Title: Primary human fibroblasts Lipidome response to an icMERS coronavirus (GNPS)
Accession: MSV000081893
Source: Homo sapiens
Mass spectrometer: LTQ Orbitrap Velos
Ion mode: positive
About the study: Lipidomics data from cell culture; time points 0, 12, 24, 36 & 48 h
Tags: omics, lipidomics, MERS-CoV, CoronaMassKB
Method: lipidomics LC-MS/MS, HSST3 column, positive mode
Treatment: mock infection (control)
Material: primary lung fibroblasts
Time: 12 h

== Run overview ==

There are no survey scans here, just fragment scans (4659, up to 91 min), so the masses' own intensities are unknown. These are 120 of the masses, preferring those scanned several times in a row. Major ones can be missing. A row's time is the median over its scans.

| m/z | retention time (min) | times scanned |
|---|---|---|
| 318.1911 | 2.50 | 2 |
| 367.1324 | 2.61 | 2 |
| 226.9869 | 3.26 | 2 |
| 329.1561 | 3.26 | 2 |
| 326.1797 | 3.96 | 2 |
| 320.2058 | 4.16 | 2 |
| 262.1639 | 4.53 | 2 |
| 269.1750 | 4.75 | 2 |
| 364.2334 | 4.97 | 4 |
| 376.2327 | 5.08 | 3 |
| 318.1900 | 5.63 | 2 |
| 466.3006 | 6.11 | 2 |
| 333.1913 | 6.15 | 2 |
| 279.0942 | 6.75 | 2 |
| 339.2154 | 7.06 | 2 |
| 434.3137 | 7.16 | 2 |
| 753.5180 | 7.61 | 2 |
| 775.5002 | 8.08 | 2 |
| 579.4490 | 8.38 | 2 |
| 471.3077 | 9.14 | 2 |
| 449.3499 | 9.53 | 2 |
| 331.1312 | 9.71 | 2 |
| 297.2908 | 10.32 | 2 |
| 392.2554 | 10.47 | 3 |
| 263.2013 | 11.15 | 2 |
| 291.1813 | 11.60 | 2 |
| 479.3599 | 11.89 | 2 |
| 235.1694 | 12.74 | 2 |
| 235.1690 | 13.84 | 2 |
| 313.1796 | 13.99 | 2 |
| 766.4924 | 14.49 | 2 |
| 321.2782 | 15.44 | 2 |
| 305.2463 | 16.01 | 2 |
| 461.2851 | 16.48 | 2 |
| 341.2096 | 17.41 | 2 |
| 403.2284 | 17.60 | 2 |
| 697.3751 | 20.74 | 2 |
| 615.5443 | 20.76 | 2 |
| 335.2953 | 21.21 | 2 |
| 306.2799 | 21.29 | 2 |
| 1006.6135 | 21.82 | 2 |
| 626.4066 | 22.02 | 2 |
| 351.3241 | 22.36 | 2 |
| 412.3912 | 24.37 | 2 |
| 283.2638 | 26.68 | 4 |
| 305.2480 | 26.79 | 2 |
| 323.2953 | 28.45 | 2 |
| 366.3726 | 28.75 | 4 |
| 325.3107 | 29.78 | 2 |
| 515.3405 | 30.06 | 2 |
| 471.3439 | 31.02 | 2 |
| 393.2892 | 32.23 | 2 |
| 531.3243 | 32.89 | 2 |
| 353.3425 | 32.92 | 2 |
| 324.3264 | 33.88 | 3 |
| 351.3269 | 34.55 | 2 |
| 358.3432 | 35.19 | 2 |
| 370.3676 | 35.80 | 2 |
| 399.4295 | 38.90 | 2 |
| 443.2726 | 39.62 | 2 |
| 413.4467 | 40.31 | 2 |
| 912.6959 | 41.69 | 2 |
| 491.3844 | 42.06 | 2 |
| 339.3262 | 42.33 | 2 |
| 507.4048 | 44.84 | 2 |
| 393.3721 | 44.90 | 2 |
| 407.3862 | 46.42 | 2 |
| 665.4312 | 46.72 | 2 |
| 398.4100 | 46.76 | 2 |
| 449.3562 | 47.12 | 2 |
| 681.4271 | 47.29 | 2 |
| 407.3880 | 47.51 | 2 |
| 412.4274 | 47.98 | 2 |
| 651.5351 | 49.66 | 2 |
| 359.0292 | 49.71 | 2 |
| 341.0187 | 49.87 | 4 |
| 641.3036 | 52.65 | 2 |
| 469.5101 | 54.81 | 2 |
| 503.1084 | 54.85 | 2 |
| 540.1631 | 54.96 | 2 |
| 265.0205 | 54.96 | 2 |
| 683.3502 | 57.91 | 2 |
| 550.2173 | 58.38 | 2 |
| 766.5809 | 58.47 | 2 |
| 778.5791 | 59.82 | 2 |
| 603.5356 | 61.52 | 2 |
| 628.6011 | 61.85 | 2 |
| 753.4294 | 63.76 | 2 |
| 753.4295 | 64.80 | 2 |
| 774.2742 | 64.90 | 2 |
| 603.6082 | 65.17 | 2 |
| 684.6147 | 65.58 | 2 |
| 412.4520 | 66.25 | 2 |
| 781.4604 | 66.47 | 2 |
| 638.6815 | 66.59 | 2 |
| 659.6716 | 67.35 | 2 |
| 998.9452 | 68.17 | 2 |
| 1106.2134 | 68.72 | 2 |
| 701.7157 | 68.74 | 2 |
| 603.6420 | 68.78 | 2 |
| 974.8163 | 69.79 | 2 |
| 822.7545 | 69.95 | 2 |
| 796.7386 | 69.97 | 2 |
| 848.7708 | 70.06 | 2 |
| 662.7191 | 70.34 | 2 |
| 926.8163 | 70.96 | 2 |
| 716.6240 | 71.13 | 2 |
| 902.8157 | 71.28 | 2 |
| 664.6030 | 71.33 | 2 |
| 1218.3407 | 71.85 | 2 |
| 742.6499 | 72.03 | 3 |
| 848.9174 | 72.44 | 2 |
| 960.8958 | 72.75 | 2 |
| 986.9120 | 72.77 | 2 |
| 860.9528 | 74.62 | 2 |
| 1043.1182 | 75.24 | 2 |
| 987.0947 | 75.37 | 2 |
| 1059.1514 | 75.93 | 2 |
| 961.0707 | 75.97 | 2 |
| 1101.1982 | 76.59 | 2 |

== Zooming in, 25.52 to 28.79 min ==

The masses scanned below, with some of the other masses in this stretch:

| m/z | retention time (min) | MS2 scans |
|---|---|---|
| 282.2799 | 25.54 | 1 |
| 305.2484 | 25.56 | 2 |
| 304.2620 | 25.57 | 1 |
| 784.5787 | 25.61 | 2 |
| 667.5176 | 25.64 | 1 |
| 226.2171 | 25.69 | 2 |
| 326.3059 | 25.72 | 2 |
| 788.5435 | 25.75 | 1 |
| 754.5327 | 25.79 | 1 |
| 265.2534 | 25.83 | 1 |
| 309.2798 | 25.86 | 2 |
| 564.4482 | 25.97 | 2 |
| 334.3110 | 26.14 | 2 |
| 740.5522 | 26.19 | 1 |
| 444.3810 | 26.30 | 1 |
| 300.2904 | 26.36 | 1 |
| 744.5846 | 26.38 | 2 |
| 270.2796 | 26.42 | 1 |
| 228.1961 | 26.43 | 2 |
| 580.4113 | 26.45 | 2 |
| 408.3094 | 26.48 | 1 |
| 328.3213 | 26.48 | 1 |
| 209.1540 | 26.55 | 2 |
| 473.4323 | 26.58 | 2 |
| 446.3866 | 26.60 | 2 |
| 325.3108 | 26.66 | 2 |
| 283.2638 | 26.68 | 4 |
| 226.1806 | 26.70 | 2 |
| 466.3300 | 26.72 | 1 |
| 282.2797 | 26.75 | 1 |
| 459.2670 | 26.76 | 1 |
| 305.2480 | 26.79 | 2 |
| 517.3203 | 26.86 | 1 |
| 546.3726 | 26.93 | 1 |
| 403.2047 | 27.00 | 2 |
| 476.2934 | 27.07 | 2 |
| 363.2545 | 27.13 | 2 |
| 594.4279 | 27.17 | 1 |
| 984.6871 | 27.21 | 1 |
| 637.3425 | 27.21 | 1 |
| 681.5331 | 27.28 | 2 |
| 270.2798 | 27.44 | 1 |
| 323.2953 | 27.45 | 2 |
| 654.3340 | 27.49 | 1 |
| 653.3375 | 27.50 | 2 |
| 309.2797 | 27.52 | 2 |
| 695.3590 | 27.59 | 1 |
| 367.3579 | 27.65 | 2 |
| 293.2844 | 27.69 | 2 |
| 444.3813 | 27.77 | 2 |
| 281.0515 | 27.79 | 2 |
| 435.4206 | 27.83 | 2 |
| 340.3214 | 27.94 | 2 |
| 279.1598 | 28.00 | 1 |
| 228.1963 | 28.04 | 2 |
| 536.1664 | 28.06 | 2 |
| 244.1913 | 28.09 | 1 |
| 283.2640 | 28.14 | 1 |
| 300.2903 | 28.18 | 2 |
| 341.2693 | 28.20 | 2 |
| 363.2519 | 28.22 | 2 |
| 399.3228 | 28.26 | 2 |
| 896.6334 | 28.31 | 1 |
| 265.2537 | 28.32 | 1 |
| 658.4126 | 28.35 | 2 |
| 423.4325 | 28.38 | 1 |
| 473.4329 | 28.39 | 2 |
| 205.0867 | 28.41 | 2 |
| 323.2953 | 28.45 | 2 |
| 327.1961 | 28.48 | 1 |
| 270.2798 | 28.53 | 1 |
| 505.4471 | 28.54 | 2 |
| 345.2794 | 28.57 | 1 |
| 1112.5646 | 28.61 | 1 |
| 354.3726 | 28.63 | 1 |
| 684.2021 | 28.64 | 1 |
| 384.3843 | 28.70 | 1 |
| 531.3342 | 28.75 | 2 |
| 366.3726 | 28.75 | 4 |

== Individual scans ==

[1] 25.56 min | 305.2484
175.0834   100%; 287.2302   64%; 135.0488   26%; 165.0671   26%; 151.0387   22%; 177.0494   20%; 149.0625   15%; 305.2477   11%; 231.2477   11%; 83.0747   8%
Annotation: Ion formula C20H33O2+; adduct and structure open. A better scan would help confirm this. Much of the strong signal is not assigned to this ion.

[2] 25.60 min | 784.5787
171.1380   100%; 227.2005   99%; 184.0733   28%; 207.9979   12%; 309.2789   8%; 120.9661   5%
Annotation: [M+NH4]+ of C40H78O13; probably CCCCCCCCCCCC(=O)OCCOCCOCCOCCOCCOCCOCCOCCOCCOCCOC(=O)CCCCCCC or a near isomer. Likely class: Glycerolipids.
Annotated peaks: 171.1380 C10H19O2+; 227.2005 C14H27O2+; 309.2789 C20H37O2+

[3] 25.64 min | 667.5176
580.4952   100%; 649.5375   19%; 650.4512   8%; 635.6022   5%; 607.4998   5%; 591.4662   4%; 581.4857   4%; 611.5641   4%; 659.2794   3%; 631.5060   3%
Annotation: Ranked ion formulas (unconfirmed): C36H77O6P2+, score 0.10.

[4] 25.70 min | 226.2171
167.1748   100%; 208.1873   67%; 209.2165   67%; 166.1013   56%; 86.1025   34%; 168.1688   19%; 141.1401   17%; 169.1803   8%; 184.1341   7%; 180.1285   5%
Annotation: Best ion formula, uncertain: C14H28NO+. A better scan would help confirm this. Much of the strong signal is not assigned to this ion.

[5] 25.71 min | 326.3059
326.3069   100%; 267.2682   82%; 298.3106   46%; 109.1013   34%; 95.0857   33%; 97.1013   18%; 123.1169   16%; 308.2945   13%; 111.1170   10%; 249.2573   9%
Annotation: Ion C20H40NO2+, likely [M+H]+ of C20H39NO2; structure open.
Structure candidates for C20H39NO2 [M+H]+, most likely first: 0.24 N-(2-oxoethyl)octadecanamide, CCCCCCCCCCCCCCCCCC(=O)NCC=O; 0.76 not listed
Annotated peaks: 95.0857 C7H11+; 97.1013 C7H13+; 109.1013 C8H13+; 111.1170 C8H15+; 123.1169 C9H15+; 249.2573 C18H33+ loss of C2H7NO2; 267.2682 C18H35O+ loss of C2H5NO; 298.3106 C19H40NO+ loss of CO; 308.2945 C20H38NO+ loss of H2O; 326.3069 C20H40NO2+ precursor

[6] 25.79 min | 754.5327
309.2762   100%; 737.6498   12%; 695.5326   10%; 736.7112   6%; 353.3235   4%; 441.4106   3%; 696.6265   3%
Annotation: Ranked ion formulas (unconfirmed): C40H78NNaO8P+, score 0.14.

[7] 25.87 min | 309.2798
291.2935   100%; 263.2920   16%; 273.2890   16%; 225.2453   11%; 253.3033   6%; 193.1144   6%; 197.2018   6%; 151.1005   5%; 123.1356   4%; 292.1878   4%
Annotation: Ion formula C20H37O2+; adduct and structure open. A better scan would help confirm this. Much of the strong signal is not assigned to this ion.

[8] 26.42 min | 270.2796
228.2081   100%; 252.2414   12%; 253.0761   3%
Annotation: Best ion formula, uncertain: C17H36NO+. Much of the strong signal is not assigned to this ion.

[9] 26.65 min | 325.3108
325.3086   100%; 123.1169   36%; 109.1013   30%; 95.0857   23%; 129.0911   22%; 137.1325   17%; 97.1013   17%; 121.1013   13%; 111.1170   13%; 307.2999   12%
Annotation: Ion C21H41O2+, likely [M+H]+ of C21H40O2; structure open.
Annotated peaks: 95.0857 C7H11+; 97.1013 C7H13+; 109.1013 C8H13+; 111.1170 C8H15+; 121.1013 C9H13+; 123.1169 C9H15+; 129.0911 C7H13O2+; 137.1325 C10H17+; 307.2999 C21H39O+ loss of H2O; 325.3086 C21H41O2+ precursor

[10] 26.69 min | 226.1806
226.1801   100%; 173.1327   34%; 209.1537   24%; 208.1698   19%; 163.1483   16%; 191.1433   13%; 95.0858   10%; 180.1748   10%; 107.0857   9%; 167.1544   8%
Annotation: Ion formula C13H24NO2+; adduct and structure open.
Annotated peaks: 95.0858 C7H11+; 107.0857 C8H11+; 163.1483 C12H19+ loss of CH5NO2; 173.1327 C13H17+ loss of 2 H2O + NH3; 180.1748 C12H22N+ loss of CH2O2; 191.1433 C13H19O+ loss of H2O + NH3; 208.1698 C13H22NO+ loss of H2O; 209.1537 C13H21O2+ loss of NH3; 226.1801 C13H24NO2+ precursor

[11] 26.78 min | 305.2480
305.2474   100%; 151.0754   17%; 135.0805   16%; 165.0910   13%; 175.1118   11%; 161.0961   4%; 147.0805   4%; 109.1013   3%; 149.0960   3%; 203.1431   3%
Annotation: Ion formula C20H33O2+; adduct and structure open.
Annotated peaks: 109.1013 C8H13+; 135.0805 C9H11O+; 147.0805 C10H11O+; 149.0960 C10H13O+; 151.0754 C9H11O2+; 161.0961 C11H13O+; 165.0910 C10H13O2+; 175.1118 C12H15O+; 203.1431 C14H19O+; 305.2474 C20H33O2+ precursor

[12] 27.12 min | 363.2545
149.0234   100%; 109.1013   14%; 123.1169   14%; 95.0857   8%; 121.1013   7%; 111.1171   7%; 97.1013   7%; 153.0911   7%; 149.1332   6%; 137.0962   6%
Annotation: Ion C22H35O4+, likely [M+H]+ of C22H34O4; structure open. Likely class: Benzene and substituted derivatives.
Annotated peaks: 95.0857 C7H11+; 97.1013 C7H13+; 109.1013 C8H13+; 111.1171 C8H15+; 121.1013 C9H13+; 123.1169 C9H15+; 137.0962 C9H13O+; 149.0234 C8H5O3+; 149.1332 C11H17+; 153.0911 C9H13O2+

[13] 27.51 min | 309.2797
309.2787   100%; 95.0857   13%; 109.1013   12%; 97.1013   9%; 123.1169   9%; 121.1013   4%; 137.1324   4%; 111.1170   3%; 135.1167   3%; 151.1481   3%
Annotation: Ion formula C20H37O2+; adduct and structure open.
Annotated peaks: 95.0857 C7H11+; 97.1013 C7H13+; 109.1013 C8H13+; 111.1170 C8H15+; 121.1013 C9H13+; 123.1169 C9H15+; 135.1167 C10H15+; 137.1324 C10H17+; 151.1481 C11H19+; 309.2787 C20H37O2+ precursor

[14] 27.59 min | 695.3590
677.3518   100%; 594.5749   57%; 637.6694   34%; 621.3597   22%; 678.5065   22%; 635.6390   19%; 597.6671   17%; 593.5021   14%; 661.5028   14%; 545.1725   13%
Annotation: Neutral losses: H2O to 677.3518, C2H2O3 to 621.3597.

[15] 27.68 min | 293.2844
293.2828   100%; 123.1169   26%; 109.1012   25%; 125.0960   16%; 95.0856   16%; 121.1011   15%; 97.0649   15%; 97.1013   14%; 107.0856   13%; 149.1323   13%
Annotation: Ion formula C20H37O+; adduct and structure open.
Annotated peaks: 95.0856 C7H11+; 97.0649 C6H9O+; 97.1013 C7H13+; 107.0856 C8H11+; 109.1012 C8H13+; 121.1011 C9H13+; 123.1169 C9H15+; 125.0960 C8H13O+; 149.1323 C11H17+; 293.2828 C20H37O+ precursor

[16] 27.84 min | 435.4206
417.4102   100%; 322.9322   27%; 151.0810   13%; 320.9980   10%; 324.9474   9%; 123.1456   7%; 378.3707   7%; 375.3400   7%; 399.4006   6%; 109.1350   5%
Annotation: Best ion formula, uncertain: C29H55O2+.
Annotated peaks: 399.4006 C29H51+ loss of 2 H2O; 417.4102 C29H53O+ loss of H2O

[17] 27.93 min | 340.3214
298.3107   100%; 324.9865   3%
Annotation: Ion formula C21H42NO2+; adduct and structure open.
Annotated peaks: 298.3107 C19H40NO+ loss of C2H2O

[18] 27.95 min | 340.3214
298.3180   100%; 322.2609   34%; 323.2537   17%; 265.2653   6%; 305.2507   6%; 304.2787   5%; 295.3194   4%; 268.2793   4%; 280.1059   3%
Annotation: Ion formula C21H42NO2+; adduct and structure open. A better scan would help confirm this. Much of the strong signal is not assigned to this ion.

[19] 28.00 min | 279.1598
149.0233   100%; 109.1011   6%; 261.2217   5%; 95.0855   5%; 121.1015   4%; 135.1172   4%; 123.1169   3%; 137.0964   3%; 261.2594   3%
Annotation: Ion C16H23O4+, likely [M+H]+ of C16H22O4; structure open. Likely class: Benzene and substituted derivatives.
Annotated peaks: 95.0855 C7H11+; 109.1011 C8H13+; 121.1015 C9H13+; 149.0233 C8H5O3+

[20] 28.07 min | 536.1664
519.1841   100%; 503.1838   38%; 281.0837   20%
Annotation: Reads as siloxane background ion. A better scan would help confirm this.

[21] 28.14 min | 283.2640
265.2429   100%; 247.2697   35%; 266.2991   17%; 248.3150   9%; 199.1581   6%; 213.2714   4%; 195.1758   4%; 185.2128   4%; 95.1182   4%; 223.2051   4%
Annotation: Best ion formula, uncertain: C18H35O2+. Much of the strong signal is not assigned to this ion.

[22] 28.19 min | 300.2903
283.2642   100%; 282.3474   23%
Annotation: Ion formula C18H38NO2+; adduct and structure open.
Annotated peaks: 283.2642 C18H35O2+ loss of NH3

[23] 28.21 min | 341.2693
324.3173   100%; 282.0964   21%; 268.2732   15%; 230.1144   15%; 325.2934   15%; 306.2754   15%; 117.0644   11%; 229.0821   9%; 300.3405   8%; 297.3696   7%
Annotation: Ion formula C20H37O4+; adduct and structure open. Another ion of the same compound would help confirm this. Much of the strong signal is not assigned to this ion.

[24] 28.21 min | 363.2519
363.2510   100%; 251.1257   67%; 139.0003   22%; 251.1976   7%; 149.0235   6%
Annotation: [M+Na]+ of C20H36O4; probably Bis(2-ethylhexyl), CCCCC(CC)COC(=O)C=CC(=O)OCC(CC)CCCC or a near isomer. Likely class: Fatty Acyls.
Structure candidates for C20H36O4 [M+Na]+, most likely first: 0.48 Bis(2-ethylhexyl), CCCCC(CC)COC(=O)C=CC(=O)OCC(CC)CCCC; 0.07 2-Butenedioic acid (2Z)-, dioctyl ester, CCCCCCCCOC(=O)C=CC(=O)OCCCCCCCC; 0.03 bis(6-methylheptyl) (Z)-but-2-enedioate, CC(C)CCCCCOC(=O)C=CC(=O)OCCCCCC(C)C; 0.42 not listed
Annotated peaks: 139.0003 C4H4NaO4+; 251.1257 C12H20NaO4+; 251.1976 C14H28NaO2+; 363.2510 C20H36NaO4+ precursor

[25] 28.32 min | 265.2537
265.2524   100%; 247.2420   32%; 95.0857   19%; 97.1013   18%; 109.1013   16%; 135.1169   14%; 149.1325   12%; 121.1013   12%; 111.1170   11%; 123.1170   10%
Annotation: Ion formula C18H33O+; adduct and structure open. Likely class: Fatty Acyls.
Annotated peaks: 95.0857 C7H11+; 97.1013 C7H13+; 109.1013 C8H13+; 111.1170 C8H15+; 121.1013 C9H13+; 123.1170 C9H15+; 135.1169 C10H15+; 149.1325 C11H17+; 247.2420 C18H31+ loss of H2O; 265.2524 C18H33O+ precursor

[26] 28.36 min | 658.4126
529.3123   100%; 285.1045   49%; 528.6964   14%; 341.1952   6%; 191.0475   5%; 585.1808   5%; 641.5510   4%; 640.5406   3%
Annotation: Ion C41H56NO6+, likely [M+NH4]+ of C41H52O6; structure open. Likely class: Benzene and substituted derivatives. A better scan would help confirm this.
Structure candidates for C41H52O6 [M+NH4]+, most likely first: 0.18 CC(C)(C)c1ccc(OCC(O)COc2ccc(C(C)(C)c3ccc(OCC(O)COc4ccc(C(C)(C)C)cc4)cc3)cc2)cc1 (in silico); 0.82 not listed
Annotated peaks: 341.1952 C18H29O6+; 529.3123 C38H41O2+

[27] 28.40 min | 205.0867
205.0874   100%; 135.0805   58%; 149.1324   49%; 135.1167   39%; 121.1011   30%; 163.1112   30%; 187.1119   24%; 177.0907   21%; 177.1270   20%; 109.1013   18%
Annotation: Ion formula C12H13O3+; adduct and structure open.

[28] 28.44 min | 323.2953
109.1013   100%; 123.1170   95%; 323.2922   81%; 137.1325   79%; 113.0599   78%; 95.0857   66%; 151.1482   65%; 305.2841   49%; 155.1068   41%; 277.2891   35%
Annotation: Ion C21H39O2+, likely [M+H]+ of C21H38O2; structure open.
Annotated peaks: 95.0857 C7H11+; 109.1013 C8H13+; 113.0599 C6H9O2+; 123.1170 C9H15+; 137.1325 C10H17+; 151.1482 C11H19+; 155.1068 C9H15O2+; 277.2891 C20H37+ loss of CH2O2; 305.2841 C21H37O+ loss of H2O; 323.2922 C21H39O2+ precursor

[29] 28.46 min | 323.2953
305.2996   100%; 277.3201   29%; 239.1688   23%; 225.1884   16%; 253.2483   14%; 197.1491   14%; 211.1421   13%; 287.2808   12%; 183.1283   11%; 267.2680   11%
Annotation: Ion formula C21H39O2+; adduct and structure open. A better scan would help confirm this. Much of the strong signal is not assigned to this ion.

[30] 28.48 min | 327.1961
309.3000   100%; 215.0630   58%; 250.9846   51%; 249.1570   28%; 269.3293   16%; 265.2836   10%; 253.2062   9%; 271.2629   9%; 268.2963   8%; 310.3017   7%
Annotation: Ion formula C21H27O3+; adduct and structure open. A better scan would help confirm this.

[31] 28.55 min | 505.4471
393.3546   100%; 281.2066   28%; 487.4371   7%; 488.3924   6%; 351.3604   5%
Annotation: Ranked ion formulas (unconfirmed): C30H57N4O2+, score 0.18.

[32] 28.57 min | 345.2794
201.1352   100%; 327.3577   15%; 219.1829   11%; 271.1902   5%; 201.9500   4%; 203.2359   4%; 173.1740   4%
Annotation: Ion formula C23H37O2+; adduct and structure open. A better scan would help confirm this. Much of the strong signal is not assigned to this ion.

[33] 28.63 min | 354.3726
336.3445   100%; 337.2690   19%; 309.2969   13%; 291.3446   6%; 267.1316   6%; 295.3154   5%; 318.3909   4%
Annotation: Best ion formula, uncertain: C23H48NO+. A better scan would help confirm this. Much of the strong signal is not assigned to this ion.

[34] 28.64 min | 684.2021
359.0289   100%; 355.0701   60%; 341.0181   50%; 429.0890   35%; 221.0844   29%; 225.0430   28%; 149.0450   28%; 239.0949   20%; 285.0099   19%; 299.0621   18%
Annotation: Reads as siloxane background ion.

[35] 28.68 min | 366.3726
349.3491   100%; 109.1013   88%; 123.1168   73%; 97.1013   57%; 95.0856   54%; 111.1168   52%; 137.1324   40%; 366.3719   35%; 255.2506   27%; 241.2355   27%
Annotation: Ion C24H48NO+, likely [M+H]+ of C24H47NO; structure open.
Annotated peaks: 95.0856 C7H11+; 97.1013 C7H13+; 109.1013 C8H13+; 111.1168 C8H15+; 123.1168 C9H15+; 137.1324 C10H17+; 349.3491 C24H45O+ loss of NH3; 366.3719 C24H48NO+ precursor

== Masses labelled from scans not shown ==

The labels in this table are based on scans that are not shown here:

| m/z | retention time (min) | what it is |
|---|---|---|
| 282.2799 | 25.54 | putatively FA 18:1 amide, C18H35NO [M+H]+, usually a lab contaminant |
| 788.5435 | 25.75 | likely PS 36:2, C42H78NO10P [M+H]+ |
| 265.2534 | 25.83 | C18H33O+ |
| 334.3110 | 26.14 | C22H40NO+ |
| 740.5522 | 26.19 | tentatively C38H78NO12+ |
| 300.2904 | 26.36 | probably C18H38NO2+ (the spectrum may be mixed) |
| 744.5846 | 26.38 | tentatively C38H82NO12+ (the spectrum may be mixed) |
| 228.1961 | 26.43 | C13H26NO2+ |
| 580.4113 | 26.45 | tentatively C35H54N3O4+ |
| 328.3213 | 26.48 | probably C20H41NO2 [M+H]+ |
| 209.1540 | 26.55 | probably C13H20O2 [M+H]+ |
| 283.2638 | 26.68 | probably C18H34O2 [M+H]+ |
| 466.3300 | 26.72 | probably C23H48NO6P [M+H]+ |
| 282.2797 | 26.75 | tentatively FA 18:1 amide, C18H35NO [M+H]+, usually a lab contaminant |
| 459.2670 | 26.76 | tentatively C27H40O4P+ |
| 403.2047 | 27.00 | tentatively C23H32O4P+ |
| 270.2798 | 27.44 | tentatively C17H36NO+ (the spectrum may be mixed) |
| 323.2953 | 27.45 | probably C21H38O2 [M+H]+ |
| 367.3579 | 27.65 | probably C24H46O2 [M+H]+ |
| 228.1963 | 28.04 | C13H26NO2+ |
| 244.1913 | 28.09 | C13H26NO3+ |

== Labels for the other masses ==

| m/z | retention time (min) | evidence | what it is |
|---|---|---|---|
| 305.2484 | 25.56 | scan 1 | probably C20H33O2+ (the spectrum may be mixed) |
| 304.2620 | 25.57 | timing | probably [M+Na]+ of the molecule that gives 282.2799 (putatively FA 18:1 amide), usually a lab contaminant |
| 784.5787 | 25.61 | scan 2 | likely CCCCCCCCCCCC(=O)OCCOCCOCCOCCOCCOCCOCCOCCOCCOCCOC(=O)CCCCCCC or an isomer, C40H78O13 [M+NH4]+, usually a lab contaminant |
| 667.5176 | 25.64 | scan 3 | not assigned |
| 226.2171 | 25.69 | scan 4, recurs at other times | tentatively C14H28NO+ (the spectrum may be mixed) (perhaps background, or a peak's tail) |
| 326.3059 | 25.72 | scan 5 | probably C20H39NO2 [M+H]+ |
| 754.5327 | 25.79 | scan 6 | not assigned |
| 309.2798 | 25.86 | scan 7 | probably C20H37O2+ (the spectrum may be mixed) |
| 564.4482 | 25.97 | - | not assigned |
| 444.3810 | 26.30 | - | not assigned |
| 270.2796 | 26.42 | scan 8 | tentatively C17H36NO+ (the spectrum may be mixed) |
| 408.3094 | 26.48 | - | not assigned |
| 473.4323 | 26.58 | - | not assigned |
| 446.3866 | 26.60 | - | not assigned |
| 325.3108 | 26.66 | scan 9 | probably C21H40O2 [M+H]+ |
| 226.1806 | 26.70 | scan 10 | C13H24NO2+ |
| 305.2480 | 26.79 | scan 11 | C20H33O2+ |
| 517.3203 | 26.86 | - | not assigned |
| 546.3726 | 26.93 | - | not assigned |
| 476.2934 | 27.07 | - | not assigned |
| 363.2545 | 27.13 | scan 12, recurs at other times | probably C22H34O4 [M+H]+ (perhaps background, or a peak's tail) |
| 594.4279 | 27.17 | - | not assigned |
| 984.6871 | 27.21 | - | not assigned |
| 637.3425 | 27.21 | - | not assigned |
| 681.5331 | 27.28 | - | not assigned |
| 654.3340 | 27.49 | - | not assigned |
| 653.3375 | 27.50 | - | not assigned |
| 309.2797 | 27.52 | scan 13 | C20H37O2+ |
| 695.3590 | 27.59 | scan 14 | not assigned |
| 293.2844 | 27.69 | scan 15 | C20H37O+ |
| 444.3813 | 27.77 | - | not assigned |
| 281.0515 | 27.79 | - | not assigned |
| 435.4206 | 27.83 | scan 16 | tentatively C29H55O2+ |
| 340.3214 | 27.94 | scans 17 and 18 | C21H42NO2+ |
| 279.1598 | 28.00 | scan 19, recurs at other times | probably C16H22O4 [M+H]+ (perhaps background, or a peak's tail) |
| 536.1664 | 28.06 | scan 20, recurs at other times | probably a siloxane background ion (perhaps background, or a peak's tail) |
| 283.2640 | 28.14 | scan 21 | tentatively C18H35O2+ (the spectrum may be mixed) |
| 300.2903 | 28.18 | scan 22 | C18H38NO2+ |
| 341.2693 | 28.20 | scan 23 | probably C20H37O4+ (the spectrum may be mixed) |
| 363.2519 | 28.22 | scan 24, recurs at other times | likely Bis(2-ethylhexyl) or an isomer, C20H36O4 [M+Na]+, usually a lab contaminant (perhaps background, or a peak's tail) |
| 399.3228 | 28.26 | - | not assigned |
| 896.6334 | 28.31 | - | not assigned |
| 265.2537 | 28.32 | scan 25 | C18H33O+ |
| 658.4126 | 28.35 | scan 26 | probably C41H52O6 [M+NH4]+ |
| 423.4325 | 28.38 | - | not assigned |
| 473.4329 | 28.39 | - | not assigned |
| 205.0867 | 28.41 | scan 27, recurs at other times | probably C12H13O3+ (perhaps background, or a peak's tail) |
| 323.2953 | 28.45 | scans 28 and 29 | probably C21H38O2 [M+H]+ |
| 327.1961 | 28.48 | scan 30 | probably C21H27O3+ |
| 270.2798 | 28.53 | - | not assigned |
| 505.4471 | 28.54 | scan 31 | not assigned |
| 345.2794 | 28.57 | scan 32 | probably C23H37O2+ (the spectrum may be mixed) |
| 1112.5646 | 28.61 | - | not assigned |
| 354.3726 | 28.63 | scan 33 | tentatively C23H48NO+ (the spectrum may be mixed) |
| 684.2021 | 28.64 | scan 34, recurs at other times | probably a siloxane background ion (perhaps background, or a peak's tail) |
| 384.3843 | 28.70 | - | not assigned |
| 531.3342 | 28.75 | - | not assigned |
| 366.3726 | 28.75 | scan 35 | probably C24H47NO [M+H]+ |

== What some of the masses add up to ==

- At 25.54 min, 2 masses probably come from one molecule, putatively FA 18:1 amide (C18H35NO), usually a lab contaminant: 282.2799 [M+H]+ and 304.2620 [M+Na]+.